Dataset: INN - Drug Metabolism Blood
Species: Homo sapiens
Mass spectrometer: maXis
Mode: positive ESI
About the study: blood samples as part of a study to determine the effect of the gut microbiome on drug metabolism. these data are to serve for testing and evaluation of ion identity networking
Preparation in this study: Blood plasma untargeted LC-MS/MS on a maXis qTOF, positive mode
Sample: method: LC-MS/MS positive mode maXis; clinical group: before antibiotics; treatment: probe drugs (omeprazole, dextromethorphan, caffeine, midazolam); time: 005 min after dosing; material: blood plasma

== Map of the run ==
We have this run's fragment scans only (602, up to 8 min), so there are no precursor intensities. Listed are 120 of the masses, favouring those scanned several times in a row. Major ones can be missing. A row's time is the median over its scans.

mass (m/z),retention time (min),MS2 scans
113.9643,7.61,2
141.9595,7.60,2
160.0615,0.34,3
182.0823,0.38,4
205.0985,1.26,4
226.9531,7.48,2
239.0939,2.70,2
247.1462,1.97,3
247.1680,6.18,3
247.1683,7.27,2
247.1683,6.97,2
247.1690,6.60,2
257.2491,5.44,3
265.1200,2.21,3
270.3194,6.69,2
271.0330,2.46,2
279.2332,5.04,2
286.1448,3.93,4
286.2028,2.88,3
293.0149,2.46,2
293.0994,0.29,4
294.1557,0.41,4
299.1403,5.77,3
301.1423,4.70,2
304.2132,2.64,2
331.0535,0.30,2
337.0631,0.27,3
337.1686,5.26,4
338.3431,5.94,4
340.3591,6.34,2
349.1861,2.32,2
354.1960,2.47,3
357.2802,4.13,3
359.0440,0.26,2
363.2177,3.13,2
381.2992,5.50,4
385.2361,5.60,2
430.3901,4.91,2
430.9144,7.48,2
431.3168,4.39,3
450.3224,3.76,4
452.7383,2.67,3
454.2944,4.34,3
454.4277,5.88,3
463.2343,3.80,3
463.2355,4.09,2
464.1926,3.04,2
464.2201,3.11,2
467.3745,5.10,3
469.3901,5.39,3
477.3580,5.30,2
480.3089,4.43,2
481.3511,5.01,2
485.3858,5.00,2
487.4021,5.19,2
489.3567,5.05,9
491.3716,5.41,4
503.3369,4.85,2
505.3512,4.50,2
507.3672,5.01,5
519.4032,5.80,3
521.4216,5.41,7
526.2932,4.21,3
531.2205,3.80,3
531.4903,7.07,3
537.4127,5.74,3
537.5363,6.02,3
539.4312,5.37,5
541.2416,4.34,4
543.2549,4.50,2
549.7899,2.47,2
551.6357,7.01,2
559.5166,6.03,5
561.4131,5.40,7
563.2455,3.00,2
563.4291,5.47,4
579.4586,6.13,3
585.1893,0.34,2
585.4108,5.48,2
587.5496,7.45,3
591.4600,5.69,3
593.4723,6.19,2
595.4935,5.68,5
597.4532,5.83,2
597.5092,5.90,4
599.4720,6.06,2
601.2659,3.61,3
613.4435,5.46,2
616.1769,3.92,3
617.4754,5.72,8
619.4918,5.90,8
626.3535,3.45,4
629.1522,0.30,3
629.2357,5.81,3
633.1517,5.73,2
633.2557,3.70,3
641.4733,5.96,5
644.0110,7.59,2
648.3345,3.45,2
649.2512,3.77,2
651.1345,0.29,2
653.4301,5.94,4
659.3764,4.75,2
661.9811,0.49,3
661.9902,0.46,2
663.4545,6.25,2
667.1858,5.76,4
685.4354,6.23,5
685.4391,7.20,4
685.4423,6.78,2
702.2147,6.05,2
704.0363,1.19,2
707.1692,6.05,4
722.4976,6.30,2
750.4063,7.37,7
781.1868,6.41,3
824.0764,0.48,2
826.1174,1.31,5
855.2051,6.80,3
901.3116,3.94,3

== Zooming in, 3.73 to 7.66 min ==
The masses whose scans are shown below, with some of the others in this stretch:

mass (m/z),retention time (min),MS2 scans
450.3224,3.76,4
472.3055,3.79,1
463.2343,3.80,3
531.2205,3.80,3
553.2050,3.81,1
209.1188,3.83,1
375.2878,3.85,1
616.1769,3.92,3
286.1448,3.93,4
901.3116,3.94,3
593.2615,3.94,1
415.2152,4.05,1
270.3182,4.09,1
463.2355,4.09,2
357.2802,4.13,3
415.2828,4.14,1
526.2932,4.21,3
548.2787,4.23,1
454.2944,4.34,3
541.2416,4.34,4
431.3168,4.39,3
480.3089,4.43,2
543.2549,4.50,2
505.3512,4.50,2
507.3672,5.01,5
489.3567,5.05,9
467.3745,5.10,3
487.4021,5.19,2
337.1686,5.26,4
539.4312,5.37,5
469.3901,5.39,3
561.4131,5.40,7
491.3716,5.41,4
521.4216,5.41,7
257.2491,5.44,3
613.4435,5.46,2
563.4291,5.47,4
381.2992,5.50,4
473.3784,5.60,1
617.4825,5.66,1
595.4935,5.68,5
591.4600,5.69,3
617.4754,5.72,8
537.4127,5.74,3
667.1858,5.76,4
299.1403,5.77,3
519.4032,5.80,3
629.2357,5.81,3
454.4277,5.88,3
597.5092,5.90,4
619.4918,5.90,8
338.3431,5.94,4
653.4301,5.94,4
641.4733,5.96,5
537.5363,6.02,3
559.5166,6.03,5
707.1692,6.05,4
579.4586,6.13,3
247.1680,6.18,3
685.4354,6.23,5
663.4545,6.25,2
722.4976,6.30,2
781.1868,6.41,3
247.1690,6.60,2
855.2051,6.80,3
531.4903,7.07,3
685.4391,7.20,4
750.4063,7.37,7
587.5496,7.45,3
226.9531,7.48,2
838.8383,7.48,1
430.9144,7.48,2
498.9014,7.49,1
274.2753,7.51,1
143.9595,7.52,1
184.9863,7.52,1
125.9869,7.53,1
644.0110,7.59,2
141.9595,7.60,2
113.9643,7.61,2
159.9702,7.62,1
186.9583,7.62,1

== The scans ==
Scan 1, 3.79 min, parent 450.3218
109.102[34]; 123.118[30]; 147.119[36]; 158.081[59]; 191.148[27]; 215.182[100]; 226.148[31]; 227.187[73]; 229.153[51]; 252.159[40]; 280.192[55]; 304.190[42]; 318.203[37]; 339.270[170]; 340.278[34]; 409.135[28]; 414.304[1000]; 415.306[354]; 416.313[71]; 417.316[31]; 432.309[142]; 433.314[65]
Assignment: Formula C26H43NO5, ion [M+H]+. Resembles Glycoursodeoxycholic acid (CC(CCC(=O)NCC(=O)O)C1CCC2C3C(O)CC4CC(O)CCC4(C)C3CCC12C) but not peak for peak; possibly an isomer. The spectrum does not separate it from Glycohyodeoxycholic acid (CC(CCC(=O)NCC(=O)O)C1CCC2C3CC(O)C4CC(O)CCC4(C)C3CCC12C).
Peaks:
  432.309 C26H42NO4+
  414.304 C26H40NO3+
  339.270 C24H35O+
  215.182 C16H23+
  158.081 C7H12NO3+

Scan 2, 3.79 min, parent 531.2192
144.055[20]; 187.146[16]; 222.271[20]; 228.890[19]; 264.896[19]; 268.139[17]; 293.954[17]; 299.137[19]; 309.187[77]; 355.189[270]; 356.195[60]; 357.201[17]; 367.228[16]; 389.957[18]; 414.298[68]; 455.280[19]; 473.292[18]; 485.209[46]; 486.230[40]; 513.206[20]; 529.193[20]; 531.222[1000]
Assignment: Tentative composition C26H36NaO10+. Estimated probability 0.53.
Peaks:
  531.222 C26H36NaO10+ (precursor)
  513.206 C26H34NaO9+
  485.209 C25H34NaO8+
  355.189 C20H28NaO4+
  309.187 C21H25O2+
  299.137 C11H23O9+

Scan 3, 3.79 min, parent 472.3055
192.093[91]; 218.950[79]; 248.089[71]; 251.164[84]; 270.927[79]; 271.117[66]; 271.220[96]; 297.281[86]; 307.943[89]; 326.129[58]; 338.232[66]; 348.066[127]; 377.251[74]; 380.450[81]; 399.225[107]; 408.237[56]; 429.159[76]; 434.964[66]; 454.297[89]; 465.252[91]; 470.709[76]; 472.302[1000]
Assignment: Comes out with scan 1, and together they fit one molecule, C26H43NO5, as [M+H]+ there and [M+Na]+ here. The ion is then C26H43NNaO5+.

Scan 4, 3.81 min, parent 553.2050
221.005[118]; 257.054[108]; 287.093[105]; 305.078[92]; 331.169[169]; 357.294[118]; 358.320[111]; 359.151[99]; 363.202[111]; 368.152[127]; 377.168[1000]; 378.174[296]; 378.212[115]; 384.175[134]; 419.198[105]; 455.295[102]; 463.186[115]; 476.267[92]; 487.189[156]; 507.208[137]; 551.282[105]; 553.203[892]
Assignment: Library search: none. Formula candidates: C25H33N2O12+ 0.17. Mass differences fit C6H8O6 to 377.168.

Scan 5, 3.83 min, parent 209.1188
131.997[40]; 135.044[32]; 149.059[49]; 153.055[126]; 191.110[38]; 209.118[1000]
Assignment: C12H17O3+; most likely C12H16O3 as [M+H]+. No structure assigned. Estimated probability 0.84.
Peaks:
  209.118 C12H17O3+ (precursor)
  153.055 C8H9O3+
  149.059 C9H9O2+
  135.044 C8H7O2+

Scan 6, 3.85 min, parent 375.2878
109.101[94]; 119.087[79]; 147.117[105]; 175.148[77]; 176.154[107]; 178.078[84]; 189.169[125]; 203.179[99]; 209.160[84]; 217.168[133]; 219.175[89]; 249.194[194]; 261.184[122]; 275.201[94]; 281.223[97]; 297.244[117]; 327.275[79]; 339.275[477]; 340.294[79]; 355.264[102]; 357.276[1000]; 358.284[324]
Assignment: Tentative composition C24H39O3+. Estimated probability 0.84. Class: Steroids and steroid derivatives.
Peaks:
  357.276 C24H37O2+
  297.244 C18H33O3+
  275.201 C18H27O2+
  261.184 C17H25O2+
  219.175 C15H23O+
  203.179 C15H23+
  175.148 C13H19+
  147.117 C11H15+
  119.087 C9H11+
  109.101 C8H13+

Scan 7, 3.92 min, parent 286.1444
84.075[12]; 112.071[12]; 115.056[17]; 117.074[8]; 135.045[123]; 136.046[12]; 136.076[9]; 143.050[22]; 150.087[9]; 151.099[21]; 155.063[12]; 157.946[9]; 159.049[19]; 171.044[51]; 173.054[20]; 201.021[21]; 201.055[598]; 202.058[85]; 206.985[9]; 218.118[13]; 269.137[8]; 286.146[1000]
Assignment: Putatively Piperine (C17H19NO3, [M+H]+): O=C(C=CC=Cc1ccc2c(c1)OCO2)N1CCCCC1 Stereochemistry is not determined.
Peaks:
  286.146 C17H20NO3+ (precursor)
  201.055 C12H9O3+
  171.044 C11H7O2+
  143.050 C10H7O+
  135.045 C8H7O2+
  115.056 C9H7+

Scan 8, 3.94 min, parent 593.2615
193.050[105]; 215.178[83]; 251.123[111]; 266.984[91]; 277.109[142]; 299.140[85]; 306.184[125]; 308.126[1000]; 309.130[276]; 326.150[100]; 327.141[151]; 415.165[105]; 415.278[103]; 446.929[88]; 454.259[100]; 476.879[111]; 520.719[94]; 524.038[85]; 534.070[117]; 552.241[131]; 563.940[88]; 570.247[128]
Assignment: Comes out with scan 7, and the two masses fit one molecule, C17H19NO3, as [M+H]+ there and [2M+Na]+ here. Going by this scan only: Tentative composition C36H37N2O6+. This scan alone may not settle the call. Estimated probability 0.73.
Peaks:
  552.241 C34H34NO6+
  327.141 C23H19O2+
  308.126 C19H18NO3+
  306.184 C21H24NO+
  277.109 C15H17O5+
  251.123 C9H19N2O6+
  193.050 C10H9O4+

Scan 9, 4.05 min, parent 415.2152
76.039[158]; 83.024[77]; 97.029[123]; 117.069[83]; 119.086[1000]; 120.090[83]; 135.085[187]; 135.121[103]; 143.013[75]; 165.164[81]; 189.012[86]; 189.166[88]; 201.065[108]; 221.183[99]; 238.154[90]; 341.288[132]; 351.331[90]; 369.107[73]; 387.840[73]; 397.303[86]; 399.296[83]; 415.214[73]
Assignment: Tentative composition C24H31O6+. This scan alone may not settle the call. Estimated probability 0.88.
Peaks:
  415.214 C24H31O6+ (precursor)
  165.164 C12H21+
  119.086 C9H11+
  117.069 C9H9+
  97.029 C5H5O2+

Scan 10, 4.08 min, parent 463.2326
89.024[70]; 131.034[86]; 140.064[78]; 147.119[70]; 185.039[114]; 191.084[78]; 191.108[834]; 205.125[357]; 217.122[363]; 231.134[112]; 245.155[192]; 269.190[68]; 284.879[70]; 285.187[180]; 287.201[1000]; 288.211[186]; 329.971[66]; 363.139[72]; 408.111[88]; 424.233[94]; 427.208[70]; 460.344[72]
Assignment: Tentative composition C25H35O8+. Estimated probability 0.57.
Peaks:
  427.208 C25H31O6+
  287.201 C19H27O2+
  285.187 C19H25O2+
  269.190 C19H25O+
  245.155 C16H21O2+
  217.122 C14H17O2+
  205.125 C13H17O2+
  191.108 C12H15O2+
  191.084 C15H11+
  147.119 C11H15+
  131.034 C5H7O4+
  89.024 C3H5O3+

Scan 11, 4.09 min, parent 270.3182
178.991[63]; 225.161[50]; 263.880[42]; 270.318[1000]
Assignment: Tentative composition C18H40N+. This scan alone may not settle the call.

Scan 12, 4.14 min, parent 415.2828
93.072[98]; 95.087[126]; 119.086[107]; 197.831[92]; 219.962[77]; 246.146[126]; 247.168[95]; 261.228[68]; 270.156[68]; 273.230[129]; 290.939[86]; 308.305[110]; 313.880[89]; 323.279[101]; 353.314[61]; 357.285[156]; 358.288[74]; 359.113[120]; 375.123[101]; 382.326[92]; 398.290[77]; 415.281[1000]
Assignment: Tentative composition C24H40NaO4+. This scan alone may not settle the call.

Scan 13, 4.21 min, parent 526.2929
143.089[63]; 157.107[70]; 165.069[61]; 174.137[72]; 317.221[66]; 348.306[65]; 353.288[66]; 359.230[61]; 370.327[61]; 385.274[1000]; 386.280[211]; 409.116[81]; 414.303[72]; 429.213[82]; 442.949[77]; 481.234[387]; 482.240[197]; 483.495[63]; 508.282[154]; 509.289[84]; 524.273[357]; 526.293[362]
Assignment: lysophosphatidylethanolamine; LPE 22:6; C27H44NO7P; [M+H]+.
Peaks:
  526.293 C27H45NO7P+ (precursor)
  508.282 C27H43NO6P+
  481.234 C25H38O7P+
  414.303 C26H40NO3+
  385.274 C25H37O3+
  353.288 C25H37O+

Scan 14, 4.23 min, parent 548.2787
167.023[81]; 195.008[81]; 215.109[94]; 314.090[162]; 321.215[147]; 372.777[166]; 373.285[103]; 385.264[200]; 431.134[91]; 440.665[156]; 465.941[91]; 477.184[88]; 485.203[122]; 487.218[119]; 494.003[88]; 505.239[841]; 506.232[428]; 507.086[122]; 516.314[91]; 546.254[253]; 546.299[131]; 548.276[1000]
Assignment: Appears at about the same time as scan 13, and together they fit one molecule, C27H44NO7P, as [M+H]+ there and [M+Na]+ here. The ion is then C27H44NNaO7P+.

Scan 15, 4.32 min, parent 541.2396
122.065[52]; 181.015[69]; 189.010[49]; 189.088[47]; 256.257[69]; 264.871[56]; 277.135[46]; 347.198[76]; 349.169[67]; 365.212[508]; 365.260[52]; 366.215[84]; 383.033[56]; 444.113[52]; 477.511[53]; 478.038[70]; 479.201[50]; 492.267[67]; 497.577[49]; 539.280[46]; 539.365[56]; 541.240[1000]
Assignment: Tentative composition C28H38NaO9+.

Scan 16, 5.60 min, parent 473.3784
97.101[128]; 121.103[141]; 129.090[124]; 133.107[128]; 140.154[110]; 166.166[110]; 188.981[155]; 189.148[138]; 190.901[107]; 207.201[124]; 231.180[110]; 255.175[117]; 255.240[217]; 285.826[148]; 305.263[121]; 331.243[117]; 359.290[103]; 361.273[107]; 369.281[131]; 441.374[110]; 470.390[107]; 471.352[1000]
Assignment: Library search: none. Formula: undetermined. Small ions: 121.103 C9H13+, 97.101 C7H13+.

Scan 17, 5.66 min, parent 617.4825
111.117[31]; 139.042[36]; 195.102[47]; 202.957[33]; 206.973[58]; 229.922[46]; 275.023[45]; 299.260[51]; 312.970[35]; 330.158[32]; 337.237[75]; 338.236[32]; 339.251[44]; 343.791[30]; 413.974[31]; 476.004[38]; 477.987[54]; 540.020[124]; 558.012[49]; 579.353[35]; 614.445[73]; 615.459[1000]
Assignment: Tentative composition C36H66NaO6+. This scan alone may not settle the call.

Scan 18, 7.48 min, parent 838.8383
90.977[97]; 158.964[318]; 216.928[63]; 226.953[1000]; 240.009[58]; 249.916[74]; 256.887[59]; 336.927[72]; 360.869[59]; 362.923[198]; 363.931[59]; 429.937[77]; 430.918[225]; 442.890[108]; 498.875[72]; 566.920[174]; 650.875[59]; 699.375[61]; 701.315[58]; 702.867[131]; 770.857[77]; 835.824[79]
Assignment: Reads as salt cluster ion. This scan alone may not settle the call. Estimated probability 0.87.

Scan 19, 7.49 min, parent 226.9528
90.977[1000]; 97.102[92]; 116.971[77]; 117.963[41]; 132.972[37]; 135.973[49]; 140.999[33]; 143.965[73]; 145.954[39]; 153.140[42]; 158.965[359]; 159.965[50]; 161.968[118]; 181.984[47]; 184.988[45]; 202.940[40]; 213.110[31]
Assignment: Reads as salt cluster ion. Estimated probability 0.97.

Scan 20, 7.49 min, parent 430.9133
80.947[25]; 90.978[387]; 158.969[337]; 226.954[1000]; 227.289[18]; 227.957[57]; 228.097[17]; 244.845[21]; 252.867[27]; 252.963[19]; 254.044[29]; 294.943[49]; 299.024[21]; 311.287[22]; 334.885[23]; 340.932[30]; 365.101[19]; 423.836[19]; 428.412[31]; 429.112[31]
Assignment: Reads as salt cluster ion. Estimated probability 0.80.

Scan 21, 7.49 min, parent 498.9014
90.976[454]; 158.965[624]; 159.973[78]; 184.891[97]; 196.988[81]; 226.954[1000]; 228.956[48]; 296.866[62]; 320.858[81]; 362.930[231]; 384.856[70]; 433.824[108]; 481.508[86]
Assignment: Reads as salt cluster ion. Estimated probability 0.80.

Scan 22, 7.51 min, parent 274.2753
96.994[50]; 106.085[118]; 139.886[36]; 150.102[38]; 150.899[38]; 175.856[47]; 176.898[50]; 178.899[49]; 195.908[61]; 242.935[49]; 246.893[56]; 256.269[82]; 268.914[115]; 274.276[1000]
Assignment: Tentative composition C16H36NO2+.

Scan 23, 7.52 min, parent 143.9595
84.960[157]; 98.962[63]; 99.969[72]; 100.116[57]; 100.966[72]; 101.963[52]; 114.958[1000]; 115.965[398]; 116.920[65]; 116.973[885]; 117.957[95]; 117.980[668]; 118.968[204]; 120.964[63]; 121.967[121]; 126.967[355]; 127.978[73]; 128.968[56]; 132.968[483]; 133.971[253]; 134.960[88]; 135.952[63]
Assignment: Reads as inorganic or metal-containing ion. Estimated probability 0.80.

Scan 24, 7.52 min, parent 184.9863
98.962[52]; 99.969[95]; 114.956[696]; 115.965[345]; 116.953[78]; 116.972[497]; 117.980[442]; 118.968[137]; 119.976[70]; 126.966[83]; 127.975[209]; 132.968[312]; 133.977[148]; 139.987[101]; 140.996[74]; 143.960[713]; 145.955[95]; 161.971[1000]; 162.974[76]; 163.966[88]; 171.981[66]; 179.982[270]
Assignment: Reads as inorganic or metal-containing ion. Estimated probability 0.80.

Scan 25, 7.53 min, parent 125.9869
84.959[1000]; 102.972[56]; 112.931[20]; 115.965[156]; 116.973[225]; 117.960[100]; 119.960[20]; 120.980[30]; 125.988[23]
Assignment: Reads as inorganic or metal-containing ion. Estimated probability 0.80.

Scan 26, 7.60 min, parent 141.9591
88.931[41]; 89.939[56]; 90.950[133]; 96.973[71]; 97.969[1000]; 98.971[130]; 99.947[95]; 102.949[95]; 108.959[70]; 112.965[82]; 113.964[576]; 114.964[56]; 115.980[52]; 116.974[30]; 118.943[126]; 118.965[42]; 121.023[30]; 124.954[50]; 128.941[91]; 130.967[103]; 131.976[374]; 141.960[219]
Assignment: Reads as inorganic or metal-containing ion. Estimated probability 0.80.

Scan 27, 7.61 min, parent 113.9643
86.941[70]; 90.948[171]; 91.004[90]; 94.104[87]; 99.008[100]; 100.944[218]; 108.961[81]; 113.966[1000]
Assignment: Reads as inorganic or metal-containing ion. Estimated probability 0.80.

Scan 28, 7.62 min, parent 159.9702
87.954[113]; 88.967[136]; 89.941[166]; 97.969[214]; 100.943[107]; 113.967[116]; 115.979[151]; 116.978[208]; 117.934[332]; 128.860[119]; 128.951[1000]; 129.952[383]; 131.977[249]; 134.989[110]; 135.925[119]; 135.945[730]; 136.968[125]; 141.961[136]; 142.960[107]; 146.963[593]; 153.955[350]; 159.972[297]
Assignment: Reads as inorganic or metal-containing ion. Estimated probability 0.80.

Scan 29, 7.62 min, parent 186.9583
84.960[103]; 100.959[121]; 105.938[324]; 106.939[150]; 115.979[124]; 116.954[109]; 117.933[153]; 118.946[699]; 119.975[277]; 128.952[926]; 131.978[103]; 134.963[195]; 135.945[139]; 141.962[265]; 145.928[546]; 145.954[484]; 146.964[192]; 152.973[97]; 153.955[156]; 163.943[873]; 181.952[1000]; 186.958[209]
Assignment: Reads as inorganic or metal-containing ion. This scan alone may not settle the call. Estimated probability 0.72.

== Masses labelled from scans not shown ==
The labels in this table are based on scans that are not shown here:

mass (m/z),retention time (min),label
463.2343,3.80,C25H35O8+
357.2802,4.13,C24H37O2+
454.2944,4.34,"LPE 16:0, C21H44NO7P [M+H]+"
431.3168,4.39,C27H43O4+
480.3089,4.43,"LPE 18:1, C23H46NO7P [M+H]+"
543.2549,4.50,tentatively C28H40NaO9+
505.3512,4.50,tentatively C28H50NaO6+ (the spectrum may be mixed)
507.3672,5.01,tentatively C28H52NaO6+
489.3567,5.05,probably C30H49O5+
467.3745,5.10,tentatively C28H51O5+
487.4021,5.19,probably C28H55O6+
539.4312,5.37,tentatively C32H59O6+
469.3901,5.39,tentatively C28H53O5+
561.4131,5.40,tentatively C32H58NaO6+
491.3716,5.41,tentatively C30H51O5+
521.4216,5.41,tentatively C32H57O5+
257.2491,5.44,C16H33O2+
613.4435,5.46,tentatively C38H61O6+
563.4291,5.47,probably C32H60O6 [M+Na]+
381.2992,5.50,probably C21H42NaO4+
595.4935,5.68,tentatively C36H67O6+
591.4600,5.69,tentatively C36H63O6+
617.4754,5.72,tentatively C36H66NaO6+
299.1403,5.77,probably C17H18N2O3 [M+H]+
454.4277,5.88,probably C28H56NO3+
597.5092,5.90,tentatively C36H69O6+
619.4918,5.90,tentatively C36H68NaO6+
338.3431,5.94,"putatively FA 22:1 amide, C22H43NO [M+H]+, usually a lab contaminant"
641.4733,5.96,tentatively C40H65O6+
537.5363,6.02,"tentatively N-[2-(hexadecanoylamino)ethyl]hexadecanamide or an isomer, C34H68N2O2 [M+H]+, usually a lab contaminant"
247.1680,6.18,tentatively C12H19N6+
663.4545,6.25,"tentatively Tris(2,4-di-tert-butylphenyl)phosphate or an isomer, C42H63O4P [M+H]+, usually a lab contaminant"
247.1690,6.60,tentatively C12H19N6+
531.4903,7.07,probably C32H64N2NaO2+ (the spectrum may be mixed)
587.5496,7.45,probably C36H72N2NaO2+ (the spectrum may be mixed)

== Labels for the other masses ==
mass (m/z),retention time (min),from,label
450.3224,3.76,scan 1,"tentatively Glycoursodeoxycholic acid or an isomer, C26H43NO5 [M+H]+"
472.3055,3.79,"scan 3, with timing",probably [M+Na]+ of the molecule that gives 450.3224 (tentatively Glycoursodeoxycholic acid or an isomer)
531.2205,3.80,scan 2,tentatively C26H36NaO10+
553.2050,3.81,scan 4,unlabelled
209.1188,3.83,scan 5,probably C12H16O3 [M+H]+
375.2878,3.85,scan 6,tentatively C24H39O3+
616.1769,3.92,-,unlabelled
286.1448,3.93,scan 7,"putatively Piperine, C17H19NO3 [M+H]+"
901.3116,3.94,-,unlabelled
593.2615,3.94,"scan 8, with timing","tentatively C36H37N2O6+, though it may just be [2M+Na]+ of the molecule that gives 286.1448 (putatively Piperine)"
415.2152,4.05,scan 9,tentatively C24H31O6+
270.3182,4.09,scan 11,tentatively C18H40N+
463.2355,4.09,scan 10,tentatively C25H35O8+
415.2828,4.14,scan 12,tentatively C24H40NaO4+
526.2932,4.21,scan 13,"LPE 22:6, C27H44NO7P [M+H]+"
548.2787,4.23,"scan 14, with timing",probably [M+Na]+ of the molecule that gives 526.2932 (LPE 22:6)
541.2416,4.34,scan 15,tentatively C28H38NaO9+
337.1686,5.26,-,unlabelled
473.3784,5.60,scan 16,unlabelled
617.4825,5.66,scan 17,tentatively C36H66NaO6+
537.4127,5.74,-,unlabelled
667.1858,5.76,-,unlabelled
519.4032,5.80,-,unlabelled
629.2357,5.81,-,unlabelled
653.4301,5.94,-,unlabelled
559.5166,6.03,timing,"probably [M+Na]+ of the molecule that gives 537.5363 (tentatively N-[2-(hexadecanoylamino)ethyl]hexadecanamide or an isomer), usually a lab contaminant"
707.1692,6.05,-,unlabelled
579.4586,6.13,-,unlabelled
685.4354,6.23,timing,"probably [M+Na]+ of the molecule that gives 663.4545 (tentatively Tris(2,4-di-tert-butylphenyl)phosphate or an isomer), usually a lab contaminant"
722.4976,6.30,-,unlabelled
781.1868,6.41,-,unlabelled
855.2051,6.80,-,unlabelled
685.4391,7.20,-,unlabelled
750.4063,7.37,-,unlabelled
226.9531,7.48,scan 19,probably a salt cluster ion
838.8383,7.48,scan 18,probably a salt cluster ion
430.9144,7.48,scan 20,probably a salt cluster ion
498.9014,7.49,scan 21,probably a salt cluster ion
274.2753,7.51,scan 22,tentatively C16H36NO2+
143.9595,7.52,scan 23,probably an inorganic or metal-containing ion
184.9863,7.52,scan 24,probably an inorganic or metal-containing ion
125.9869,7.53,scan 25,probably an inorganic or metal-containing ion
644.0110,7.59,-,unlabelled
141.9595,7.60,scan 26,probably an inorganic or metal-containing ion
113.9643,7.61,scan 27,probably an inorganic or metal-containing ion
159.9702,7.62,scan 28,probably an inorganic or metal-containing ion
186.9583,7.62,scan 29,probably an inorganic or metal-containing ion

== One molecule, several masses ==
- At 3.76 min, 2 masses probably come from one molecule, tentatively Glycoursodeoxycholic acid or an isomer (C26H43NO5): 450.3224 [M+H]+ and 472.3055 [M+Na]+.
- At 4.21 min, 2 masses probably come from one molecule, LPE 22:6 (C27H44NO7P): 526.2932 [M+H]+ and 548.2787 [M+Na]+.
- At 6.02 min, 2 masses probably come from one molecule, tentatively N-[2-(hexadecanoylamino)ethyl]hexadecanamide or an isomer (C34H68N2O2), usually a lab contaminant: 537.5363 [M+H]+ and 559.5166 [M+Na]+.
- At 6.25 min, 2 masses probably come from one molecule, tentatively Tris(2,4-di-tert-butylphenyl)phosphate or an isomer (C42H63O4P), usually a lab contaminant: 663.4545 [M+H]+ and 685.4354 [M+Na]+.